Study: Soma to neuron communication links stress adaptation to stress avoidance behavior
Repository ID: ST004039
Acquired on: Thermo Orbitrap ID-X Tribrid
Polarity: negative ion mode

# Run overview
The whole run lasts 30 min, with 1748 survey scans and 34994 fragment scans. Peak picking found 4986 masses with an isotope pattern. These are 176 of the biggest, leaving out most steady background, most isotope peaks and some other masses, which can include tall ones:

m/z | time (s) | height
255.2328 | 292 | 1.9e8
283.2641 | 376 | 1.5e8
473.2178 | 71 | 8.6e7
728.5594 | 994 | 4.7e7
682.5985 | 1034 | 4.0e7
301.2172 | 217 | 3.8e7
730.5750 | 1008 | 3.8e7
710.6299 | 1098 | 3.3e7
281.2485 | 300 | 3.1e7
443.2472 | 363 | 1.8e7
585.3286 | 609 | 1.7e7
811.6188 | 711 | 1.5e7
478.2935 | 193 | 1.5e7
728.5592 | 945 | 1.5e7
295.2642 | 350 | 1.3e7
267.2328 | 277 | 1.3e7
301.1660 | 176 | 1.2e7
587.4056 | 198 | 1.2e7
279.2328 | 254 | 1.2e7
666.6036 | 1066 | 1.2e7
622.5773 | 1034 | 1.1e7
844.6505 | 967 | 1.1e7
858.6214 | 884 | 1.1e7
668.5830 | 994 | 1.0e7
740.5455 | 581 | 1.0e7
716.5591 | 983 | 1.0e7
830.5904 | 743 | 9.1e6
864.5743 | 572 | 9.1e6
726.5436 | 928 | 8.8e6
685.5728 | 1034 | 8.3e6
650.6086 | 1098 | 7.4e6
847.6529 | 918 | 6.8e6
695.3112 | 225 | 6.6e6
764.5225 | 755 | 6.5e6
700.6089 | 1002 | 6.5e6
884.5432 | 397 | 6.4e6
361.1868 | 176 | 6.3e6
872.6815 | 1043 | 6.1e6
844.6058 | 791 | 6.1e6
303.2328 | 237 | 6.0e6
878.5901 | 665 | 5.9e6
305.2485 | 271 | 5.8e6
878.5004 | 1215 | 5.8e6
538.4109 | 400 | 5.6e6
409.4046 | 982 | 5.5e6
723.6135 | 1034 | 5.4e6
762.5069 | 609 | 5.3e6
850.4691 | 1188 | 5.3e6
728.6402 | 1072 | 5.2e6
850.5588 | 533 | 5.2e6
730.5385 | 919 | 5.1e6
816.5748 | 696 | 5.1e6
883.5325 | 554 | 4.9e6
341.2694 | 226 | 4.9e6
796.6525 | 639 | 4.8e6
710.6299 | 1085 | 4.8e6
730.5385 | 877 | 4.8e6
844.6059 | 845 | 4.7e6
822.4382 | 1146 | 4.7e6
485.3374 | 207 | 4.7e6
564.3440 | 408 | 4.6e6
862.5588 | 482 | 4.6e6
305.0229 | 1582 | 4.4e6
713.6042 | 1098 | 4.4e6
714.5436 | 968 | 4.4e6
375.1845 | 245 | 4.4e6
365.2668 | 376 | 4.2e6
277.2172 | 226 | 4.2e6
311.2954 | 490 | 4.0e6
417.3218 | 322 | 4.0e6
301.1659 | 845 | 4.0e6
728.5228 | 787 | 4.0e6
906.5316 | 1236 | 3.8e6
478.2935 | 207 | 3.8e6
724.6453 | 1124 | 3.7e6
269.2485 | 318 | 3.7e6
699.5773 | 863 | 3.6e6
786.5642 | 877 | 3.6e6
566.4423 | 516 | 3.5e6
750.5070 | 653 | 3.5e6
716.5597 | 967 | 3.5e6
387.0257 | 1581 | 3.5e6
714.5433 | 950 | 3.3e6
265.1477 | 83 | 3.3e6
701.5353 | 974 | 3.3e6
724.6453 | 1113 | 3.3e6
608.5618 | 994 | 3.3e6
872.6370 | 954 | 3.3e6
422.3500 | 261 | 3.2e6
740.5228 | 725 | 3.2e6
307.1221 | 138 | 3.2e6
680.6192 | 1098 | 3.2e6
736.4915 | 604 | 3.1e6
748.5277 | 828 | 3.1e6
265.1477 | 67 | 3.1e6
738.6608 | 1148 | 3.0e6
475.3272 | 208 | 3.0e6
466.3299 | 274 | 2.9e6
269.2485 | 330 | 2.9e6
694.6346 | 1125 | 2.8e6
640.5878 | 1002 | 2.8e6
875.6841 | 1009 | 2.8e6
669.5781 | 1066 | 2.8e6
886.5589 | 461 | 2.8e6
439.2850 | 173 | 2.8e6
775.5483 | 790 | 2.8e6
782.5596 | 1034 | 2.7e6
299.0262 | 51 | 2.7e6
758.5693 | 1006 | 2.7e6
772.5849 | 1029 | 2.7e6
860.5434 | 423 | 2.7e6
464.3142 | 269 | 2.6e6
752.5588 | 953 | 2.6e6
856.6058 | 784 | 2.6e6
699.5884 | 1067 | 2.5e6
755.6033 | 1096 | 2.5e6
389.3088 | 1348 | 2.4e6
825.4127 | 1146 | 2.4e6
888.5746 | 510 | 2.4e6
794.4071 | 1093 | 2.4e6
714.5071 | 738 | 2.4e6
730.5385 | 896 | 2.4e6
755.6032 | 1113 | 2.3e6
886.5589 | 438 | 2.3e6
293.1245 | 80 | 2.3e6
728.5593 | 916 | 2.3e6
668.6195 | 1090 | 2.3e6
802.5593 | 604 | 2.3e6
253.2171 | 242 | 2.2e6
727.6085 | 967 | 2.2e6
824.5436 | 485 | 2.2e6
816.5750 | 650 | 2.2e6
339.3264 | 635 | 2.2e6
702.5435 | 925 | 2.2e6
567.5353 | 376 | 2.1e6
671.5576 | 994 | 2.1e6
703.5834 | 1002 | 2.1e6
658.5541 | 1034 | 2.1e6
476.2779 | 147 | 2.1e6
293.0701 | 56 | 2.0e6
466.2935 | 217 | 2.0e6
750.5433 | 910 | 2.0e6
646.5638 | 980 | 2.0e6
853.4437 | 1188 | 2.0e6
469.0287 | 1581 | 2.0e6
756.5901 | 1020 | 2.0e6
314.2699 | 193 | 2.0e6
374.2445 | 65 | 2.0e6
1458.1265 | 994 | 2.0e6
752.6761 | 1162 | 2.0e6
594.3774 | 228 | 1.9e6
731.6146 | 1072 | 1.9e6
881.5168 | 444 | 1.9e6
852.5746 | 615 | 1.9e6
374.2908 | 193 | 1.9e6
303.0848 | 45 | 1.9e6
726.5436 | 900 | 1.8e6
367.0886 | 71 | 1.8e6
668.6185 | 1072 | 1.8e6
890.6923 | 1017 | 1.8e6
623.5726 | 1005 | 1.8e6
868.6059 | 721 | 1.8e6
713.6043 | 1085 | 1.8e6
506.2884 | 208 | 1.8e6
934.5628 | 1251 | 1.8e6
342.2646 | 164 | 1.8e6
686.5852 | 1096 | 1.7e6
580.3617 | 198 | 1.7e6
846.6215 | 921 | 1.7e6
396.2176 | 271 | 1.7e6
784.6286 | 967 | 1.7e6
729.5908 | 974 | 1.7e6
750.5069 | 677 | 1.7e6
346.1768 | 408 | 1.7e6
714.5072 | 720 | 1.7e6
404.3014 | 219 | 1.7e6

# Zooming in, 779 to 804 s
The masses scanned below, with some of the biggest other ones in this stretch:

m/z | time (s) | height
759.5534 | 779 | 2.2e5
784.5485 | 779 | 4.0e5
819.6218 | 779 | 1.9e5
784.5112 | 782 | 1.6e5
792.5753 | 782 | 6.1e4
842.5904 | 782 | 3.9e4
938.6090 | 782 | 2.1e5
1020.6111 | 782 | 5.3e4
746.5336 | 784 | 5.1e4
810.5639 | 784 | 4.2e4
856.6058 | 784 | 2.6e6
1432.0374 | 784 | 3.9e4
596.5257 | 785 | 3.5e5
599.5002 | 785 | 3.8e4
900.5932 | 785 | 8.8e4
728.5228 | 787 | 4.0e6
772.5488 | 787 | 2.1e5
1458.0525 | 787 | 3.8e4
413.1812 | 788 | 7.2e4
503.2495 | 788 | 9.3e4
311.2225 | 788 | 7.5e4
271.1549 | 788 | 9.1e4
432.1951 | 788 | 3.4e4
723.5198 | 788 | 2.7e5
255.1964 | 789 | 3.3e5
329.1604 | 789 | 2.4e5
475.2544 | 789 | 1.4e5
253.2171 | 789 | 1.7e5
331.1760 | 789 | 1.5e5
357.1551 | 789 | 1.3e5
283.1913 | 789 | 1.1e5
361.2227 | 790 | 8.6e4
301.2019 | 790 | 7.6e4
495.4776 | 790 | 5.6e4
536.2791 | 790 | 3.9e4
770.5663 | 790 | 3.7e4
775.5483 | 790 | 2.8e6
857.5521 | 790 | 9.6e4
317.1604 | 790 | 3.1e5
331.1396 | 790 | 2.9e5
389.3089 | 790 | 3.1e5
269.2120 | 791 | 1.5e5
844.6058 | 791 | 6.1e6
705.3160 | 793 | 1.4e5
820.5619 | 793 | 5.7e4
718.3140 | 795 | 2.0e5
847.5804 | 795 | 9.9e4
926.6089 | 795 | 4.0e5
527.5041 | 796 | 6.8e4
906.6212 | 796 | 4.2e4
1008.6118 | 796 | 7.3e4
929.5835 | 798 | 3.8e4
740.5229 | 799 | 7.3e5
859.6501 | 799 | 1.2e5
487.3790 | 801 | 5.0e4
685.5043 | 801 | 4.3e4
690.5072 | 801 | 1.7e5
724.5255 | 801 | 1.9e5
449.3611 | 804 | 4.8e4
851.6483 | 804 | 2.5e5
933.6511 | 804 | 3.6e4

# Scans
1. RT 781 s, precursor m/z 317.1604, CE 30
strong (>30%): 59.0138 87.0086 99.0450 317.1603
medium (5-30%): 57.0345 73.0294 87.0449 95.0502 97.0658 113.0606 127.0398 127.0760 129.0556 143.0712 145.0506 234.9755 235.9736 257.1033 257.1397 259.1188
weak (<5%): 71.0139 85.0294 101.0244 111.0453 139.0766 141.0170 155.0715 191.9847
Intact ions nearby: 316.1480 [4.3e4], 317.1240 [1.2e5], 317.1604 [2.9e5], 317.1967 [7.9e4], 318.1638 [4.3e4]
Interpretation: Best ion formula, uncertain: C15H25O7-. Confidence 0.69.
Annotated peaks:
  57.0345 C3H5O-
  59.0138 C2H3O2-
  73.0294 C3H5O2-
  85.0294 C4H5O2-
  87.0086 C3H3O3-
  87.0449 C4H7O2-
  95.0502 C6H7O-
  97.0658 C6H9O-
  99.0450 C5H7O2-
  113.0606 C6H9O2-
  127.0398 C6H7O3- (loss of C9H18O4)
  127.0760 C7H11O2- (loss of C8H14O5)
  129.0556 C6H9O3- (loss of C9H16O4)
  143.0712 C7H11O3- (loss of C8H14O4)
  145.0506 C6H9O4- (loss of C9H16O3)
  257.1033 C12H17O6- (loss of C3H8O)
  257.1397 C13H21O5- (loss of C2H4O2)
  259.1188 C12H19O6- (loss of C3H6O)
  317.1603 C15H25O7- (precursor)

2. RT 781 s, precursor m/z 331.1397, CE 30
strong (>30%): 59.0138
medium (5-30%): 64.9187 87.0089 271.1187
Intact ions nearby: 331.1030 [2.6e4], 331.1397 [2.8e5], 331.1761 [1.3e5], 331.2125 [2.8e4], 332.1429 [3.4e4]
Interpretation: Ion formula C15H23O8-; adduct and structure open. Confidence 0.99.
Annotated peaks:
  59.0138 C2H3O2-
  87.0089 C3H3O3-
  271.1187 C13H19O6- (loss of C2H4O2)

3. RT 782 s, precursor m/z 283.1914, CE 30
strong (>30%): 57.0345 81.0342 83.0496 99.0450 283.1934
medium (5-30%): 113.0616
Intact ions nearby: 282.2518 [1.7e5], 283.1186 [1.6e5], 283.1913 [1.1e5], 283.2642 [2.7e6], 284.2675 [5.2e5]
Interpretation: Ion formula C16H27O4-; adduct and structure open. Confidence 0.98.
Annotated peaks:
  57.0345 C3H5O-
  81.0342 C5H5O-
  83.0496 C5H7O-
  99.0450 C5H7O2- (loss of C11H20O2)
  113.0616 C6H9O2- (loss of C10H18O2)
  283.1934 C16H27O4- (precursor)

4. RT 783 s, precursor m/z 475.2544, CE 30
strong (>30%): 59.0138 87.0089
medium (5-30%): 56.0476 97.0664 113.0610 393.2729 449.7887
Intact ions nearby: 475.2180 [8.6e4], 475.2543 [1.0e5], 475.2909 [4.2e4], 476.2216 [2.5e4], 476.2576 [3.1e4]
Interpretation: Ion formula C23H39O10-; adduct and structure open. Confidence 0.96.
Annotated peaks:
  59.0138 C2H3O2-
  87.0089 C3H3O3-
  97.0664 C6H9O-
  113.0610 C6H9O2-

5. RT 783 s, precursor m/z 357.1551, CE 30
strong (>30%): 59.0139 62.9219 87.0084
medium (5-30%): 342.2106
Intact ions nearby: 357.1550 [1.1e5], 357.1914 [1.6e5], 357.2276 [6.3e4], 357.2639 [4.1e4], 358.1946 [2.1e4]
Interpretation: Ion formula C17H25O8-; adduct and structure open. Confidence 0.91.
Annotated peaks:
  59.0139 C2H3O2-
  87.0084 C3H3O3-

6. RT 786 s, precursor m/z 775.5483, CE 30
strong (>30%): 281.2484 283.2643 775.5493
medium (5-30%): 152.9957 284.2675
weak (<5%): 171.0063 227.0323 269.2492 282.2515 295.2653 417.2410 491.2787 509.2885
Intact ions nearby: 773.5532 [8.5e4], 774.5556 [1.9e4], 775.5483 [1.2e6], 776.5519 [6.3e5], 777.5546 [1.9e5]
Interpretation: Lipid: PG 18:0_18:1 (C42H81O10P, [M-H]-).
Annotated peaks:
  152.9957 C3H6O5P-
  281.2484 C18H33O2-
  283.2643 C18H35O2-
  775.5493 C42H80O10P- (precursor)

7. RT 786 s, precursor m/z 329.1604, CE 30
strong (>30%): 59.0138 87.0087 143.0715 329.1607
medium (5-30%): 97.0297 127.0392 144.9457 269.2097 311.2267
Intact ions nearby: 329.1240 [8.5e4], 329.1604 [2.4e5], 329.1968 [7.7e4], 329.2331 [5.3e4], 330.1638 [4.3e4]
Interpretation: Best ion formula, uncertain: C16H25O7-. A better scan would help confirm this. Confidence 0.83.
Annotated peaks:
  59.0138 C2H3O2-
  87.0087 C3H3O3-
  97.0297 C5H5O2-
  127.0392 C6H7O3-
  143.0715 C7H11O3- (loss of C9H14O4)
  329.1607 C16H25O7- (precursor)

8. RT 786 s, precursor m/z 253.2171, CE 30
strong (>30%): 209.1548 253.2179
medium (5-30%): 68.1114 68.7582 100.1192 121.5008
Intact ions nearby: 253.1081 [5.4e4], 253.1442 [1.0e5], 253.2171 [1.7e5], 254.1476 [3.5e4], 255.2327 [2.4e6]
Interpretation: Ion formula C16H29O2-; adduct and structure open. A better scan would help confirm this. Confidence 0.98. The spectrum may be mixed.
Annotated peaks:
  209.1548 C13H21O2- (loss of C3H8)
  253.2179 C16H29O2- (precursor)

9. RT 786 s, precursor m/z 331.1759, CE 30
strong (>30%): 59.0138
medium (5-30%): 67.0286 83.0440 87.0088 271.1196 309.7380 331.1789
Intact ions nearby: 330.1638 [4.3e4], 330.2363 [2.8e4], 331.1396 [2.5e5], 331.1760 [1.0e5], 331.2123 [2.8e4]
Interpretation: Ion formula C16H27O7-; adduct and structure open. Confidence 0.98.
Annotated peaks:
  59.0138 C2H3O2-
  87.0088 C3H3O3-
  271.1196 C13H19O6- (loss of C3H8O)
  331.1789 C16H27O7- (precursor)

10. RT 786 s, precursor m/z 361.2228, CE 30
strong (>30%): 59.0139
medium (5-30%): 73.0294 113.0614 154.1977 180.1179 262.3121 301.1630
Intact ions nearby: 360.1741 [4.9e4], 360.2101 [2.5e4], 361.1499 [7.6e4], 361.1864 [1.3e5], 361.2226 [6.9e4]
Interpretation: Ion formula C18H33O7-; adduct and structure open. Confidence 0.98.
Annotated peaks:
  59.0139 C2H3O2-
  73.0294 C3H5O2-
  113.0614 C6H9O2-

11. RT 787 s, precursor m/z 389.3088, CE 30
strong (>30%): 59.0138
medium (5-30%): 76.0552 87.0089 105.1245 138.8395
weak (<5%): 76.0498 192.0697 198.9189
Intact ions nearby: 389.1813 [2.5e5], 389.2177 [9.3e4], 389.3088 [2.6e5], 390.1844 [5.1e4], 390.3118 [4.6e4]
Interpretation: Formula candidates: C22H45O3S-, score 0.44. The spectrum may be mixed.

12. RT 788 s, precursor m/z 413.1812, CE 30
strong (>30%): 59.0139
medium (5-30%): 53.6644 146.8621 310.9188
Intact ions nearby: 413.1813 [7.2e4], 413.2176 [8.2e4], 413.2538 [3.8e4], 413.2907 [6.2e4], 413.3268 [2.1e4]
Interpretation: Best ion formula, uncertain: C20H29O9-. Confidence 0.79. The spectrum may be mixed.
Annotated peaks:
  59.0139 C2H3O2-

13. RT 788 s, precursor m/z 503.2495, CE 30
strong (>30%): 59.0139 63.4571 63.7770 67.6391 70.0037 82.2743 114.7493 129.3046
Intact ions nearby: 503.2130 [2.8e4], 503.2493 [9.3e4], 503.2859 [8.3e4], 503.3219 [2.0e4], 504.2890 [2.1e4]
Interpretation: Best ion formula, uncertain: C24H39O11-. Another ion of the same compound would help confirm this. Some main peaks are unassigned, so the spectrum may be mixed. The spectrum may be mixed.

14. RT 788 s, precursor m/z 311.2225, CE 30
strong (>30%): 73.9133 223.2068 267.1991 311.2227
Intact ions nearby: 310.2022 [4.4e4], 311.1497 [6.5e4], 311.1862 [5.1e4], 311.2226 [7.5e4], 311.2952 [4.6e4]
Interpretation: Ion formula C18H31O4-; adduct and structure open. A better scan would help confirm this. The spectrum may be mixed.

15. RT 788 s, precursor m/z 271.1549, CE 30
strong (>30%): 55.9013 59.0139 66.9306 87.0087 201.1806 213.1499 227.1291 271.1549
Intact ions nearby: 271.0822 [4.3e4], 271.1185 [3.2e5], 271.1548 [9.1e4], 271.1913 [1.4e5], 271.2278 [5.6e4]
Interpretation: Best ion formula, uncertain: C14H23O5-. Confidence 0.65. The spectrum may be mixed.
Annotated peaks:
  59.0139 C2H3O2-
  87.0087 C3H3O3- (loss of C11H20O2)
  213.1499 C12H21O3- (loss of C2H2O2)
  227.1291 C12H19O4- (loss of C2H4O)
  271.1549 C14H23O5- (precursor)

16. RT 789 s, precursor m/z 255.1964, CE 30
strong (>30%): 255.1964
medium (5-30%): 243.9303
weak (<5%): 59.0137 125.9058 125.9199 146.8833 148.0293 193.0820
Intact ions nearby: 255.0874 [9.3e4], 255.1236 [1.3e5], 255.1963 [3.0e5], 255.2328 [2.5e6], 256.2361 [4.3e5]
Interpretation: Best ion formula, uncertain: C15H27O3-. A better scan would help confirm this. The spectrum may be mixed.

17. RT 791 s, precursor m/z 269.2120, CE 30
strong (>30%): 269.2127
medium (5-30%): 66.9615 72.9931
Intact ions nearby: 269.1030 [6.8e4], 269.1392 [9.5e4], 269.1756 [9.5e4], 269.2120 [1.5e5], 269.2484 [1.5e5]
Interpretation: Best ion formula, uncertain: C16H29O3-. Another ion of the same compound would help confirm this. Confidence 0.64. The spectrum may be mixed.
Annotated peaks:
  72.9931 C2HO3- (loss of C14H28)
  269.2127 C16H29O3- (precursor)

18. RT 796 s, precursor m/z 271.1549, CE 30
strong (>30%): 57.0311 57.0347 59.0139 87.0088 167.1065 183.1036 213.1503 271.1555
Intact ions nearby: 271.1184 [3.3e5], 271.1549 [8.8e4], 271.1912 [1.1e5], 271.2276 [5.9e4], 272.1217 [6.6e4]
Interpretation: Ion formula C14H23O5-; adduct and structure open. Confidence 0.97.
Annotated peaks:
  57.0347 C3H5O-
  59.0139 C2H3O2-
  87.0088 C3H3O3- (loss of C11H20O2)
  183.1036 C10H15O3- (loss of C4H8O2)
  213.1503 C12H21O3- (loss of C2H2O2)
  271.1555 C14H23O5- (precursor)

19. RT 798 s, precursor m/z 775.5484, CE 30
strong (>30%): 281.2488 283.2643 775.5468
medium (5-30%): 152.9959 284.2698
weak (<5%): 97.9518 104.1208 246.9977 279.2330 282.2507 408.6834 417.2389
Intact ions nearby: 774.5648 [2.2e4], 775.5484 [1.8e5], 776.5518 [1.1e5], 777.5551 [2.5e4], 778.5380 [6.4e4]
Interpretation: Level 3: PG 18:0_18:1 | C42H81O10P | [M-H]-.
Annotated peaks:
  152.9959 C3H6O5P-
  281.2488 C18H33O2-
  283.2643 C18H35O2-
  775.5468 C42H80O10P- (precursor)

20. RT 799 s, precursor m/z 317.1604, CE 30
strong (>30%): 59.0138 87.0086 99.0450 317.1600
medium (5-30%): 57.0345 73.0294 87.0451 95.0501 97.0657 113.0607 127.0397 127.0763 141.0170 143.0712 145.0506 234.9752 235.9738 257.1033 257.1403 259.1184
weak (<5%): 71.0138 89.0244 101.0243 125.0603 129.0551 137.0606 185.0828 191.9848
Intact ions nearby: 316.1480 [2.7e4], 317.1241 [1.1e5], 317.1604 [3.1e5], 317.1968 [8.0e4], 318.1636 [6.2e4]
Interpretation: Best ion formula, uncertain: C15H25O7-. Confidence 0.69.
Annotated peaks:
  57.0345 C3H5O-
  59.0138 C2H3O2-
  73.0294 C3H5O2-
  87.0086 C3H3O3-
  87.0451 C4H7O2-
  95.0501 C6H7O-
  97.0657 C6H9O-
  99.0450 C5H7O2-
  101.0243 C4H5O3-
  113.0607 C6H9O2-
  125.0603 C7H9O2- (loss of C8H16O5)
  127.0397 C6H7O3- (loss of C9H18O4)
  127.0763 C7H11O2- (loss of C8H14O5)
  129.0551 C6H9O3- (loss of C9H16O4)
  143.0712 C7H11O3- (loss of C8H14O4)
  145.0506 C6H9O4- (loss of C9H16O3)
  257.1033 C12H17O6- (loss of C3H8O)
  257.1403 C13H21O5- (loss of C2H4O2)
  259.1184 C12H19O6- (loss of C3H6O)
  317.1600 C15H25O7- (precursor)

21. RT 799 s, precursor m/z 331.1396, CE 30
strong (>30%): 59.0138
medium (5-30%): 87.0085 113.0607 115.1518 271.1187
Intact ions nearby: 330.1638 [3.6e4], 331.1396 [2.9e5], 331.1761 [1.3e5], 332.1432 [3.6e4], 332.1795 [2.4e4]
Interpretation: Ion formula C15H23O8-; adduct and structure open. Confidence 0.99.
Annotated peaks:
  59.0138 C2H3O2-
  87.0085 C3H3O3-
  113.0607 C6H9O2-
  271.1187 C13H19O6- (loss of C2H4O2)

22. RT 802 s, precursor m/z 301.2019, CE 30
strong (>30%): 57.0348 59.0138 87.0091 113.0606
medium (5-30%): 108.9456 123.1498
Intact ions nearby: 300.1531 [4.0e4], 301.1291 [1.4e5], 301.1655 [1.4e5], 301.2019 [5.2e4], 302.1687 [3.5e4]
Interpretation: Ion formula C16H29O5-; adduct and structure open. Confidence 0.98.
Annotated peaks:
  57.0348 C3H5O-
  59.0138 C2H3O2-
  87.0091 C3H3O3-
  113.0606 C6H9O2- (loss of C10H20O3)

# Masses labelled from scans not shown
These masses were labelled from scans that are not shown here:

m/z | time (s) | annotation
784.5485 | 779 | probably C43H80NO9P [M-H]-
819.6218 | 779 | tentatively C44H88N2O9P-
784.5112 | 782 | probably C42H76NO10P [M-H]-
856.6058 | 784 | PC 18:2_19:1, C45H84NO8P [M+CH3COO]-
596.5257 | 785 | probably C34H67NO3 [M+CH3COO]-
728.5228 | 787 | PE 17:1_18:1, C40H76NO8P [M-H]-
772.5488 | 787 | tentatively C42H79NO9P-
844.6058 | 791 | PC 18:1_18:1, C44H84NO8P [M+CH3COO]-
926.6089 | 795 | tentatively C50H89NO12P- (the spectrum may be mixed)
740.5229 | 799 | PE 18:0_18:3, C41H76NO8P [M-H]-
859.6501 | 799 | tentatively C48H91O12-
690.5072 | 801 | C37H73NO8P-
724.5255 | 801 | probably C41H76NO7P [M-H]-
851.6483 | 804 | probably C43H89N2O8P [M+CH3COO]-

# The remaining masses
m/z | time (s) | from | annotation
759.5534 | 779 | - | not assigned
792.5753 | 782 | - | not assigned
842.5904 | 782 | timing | probably [M+HCOO]- of the molecule that gives 856.6058 (PC 18:2_19:1)
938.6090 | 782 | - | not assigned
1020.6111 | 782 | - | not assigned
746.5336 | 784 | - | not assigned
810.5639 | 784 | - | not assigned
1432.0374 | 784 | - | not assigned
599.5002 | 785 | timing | probably [M+NO3]- of the molecule that gives 596.5257 (C34H67NO3)
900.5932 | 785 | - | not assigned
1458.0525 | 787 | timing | probably [2M-H]- of the molecule that gives 728.5228 (PE 17:1_18:1)
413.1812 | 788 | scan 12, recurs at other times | tentatively C20H29O9- (the spectrum may be mixed) (perhaps background, or a peak's tail)
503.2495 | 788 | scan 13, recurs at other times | tentatively C24H39O11- (the spectrum may be mixed) (perhaps background, or a peak's tail)
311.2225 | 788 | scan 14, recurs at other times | probably C18H31O4- (the spectrum may be mixed) (perhaps background, or a peak's tail)
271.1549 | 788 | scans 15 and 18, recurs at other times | tentatively C14H23O5- (the spectrum may be mixed) (perhaps background, or a peak's tail)
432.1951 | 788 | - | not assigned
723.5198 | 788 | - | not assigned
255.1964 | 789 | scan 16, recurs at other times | tentatively C15H27O3- (the spectrum may be mixed) (perhaps background, or a peak's tail)
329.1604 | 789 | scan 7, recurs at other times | tentatively C16H25O7- (perhaps background, or a peak's tail)
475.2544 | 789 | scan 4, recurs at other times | C23H39O10- (perhaps background, or a peak's tail)
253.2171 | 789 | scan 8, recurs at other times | probably C16H29O2- (the spectrum may be mixed) (perhaps background, or a peak's tail)
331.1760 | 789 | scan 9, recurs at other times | C16H27O7- (perhaps background, or a peak's tail)
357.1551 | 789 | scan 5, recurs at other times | C17H25O8- (perhaps background, or a peak's tail)
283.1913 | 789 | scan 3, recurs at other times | C16H27O4- (perhaps background, or a peak's tail)
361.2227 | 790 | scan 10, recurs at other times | C18H33O7- (perhaps background, or a peak's tail)
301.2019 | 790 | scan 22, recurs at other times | C16H29O5- (perhaps background, or a peak's tail)
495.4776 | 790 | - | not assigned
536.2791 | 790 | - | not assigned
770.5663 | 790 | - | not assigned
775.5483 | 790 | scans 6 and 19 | PG 18:0_18:1 or its isomer BMP, C42H81O10P [M-H]-
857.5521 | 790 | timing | probably [M-H+CH3COONa]- of the molecule that gives 775.5483 (PG 18:0_18:1 or its isomer BMP)
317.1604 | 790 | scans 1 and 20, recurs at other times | tentatively C15H25O7- (perhaps background, or a peak's tail)
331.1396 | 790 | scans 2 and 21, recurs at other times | C15H23O8- (perhaps background, or a peak's tail)
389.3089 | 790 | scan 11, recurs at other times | not assigned (perhaps background, or a peak's tail)
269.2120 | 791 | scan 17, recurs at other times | tentatively C16H29O3- (the spectrum may be mixed) (perhaps background, or a peak's tail)
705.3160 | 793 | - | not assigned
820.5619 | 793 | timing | probably [M+Cl]- of the molecule that gives 844.6058 (PC 18:1_18:1)
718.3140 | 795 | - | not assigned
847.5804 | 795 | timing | probably [M+NO3]- of the molecule that gives 844.6058 (PC 18:1_18:1)
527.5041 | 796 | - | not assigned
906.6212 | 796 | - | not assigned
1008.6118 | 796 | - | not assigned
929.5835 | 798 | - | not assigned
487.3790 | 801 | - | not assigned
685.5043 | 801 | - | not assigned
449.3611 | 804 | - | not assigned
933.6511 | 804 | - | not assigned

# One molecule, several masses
- At 784 s, 2 masses probably come from one molecule, PC 18:2_19:1 (C45H84NO8P): 856.6058 [M+CH3COO]- and 842.5904 [M+HCOO]-.
- At 785 s, 2 masses probably come from one molecule, C34H67NO3: 596.5257 [M+CH3COO]- and 599.5002 [M+NO3]-.
- At 787 s, 2 masses probably come from one molecule, PE 17:1_18:1 (C40H76NO8P): 728.5228 [M-H]- and 1458.0525 [2M-H]-.
- At 790 s, 2 masses probably come from one molecule, PG 18:0_18:1 or its isomer BMP (C42H81O10P): 775.5483 [M-H]- and 857.5521 [M-H+CH3COONa]-.
- At 791 s, 3 masses probably come from one molecule, PC 18:1_18:1 (C44H84NO8P): 844.6058 [M+CH3COO]-, 820.5619 [M+Cl]- and 847.5804 [M+NO3]-.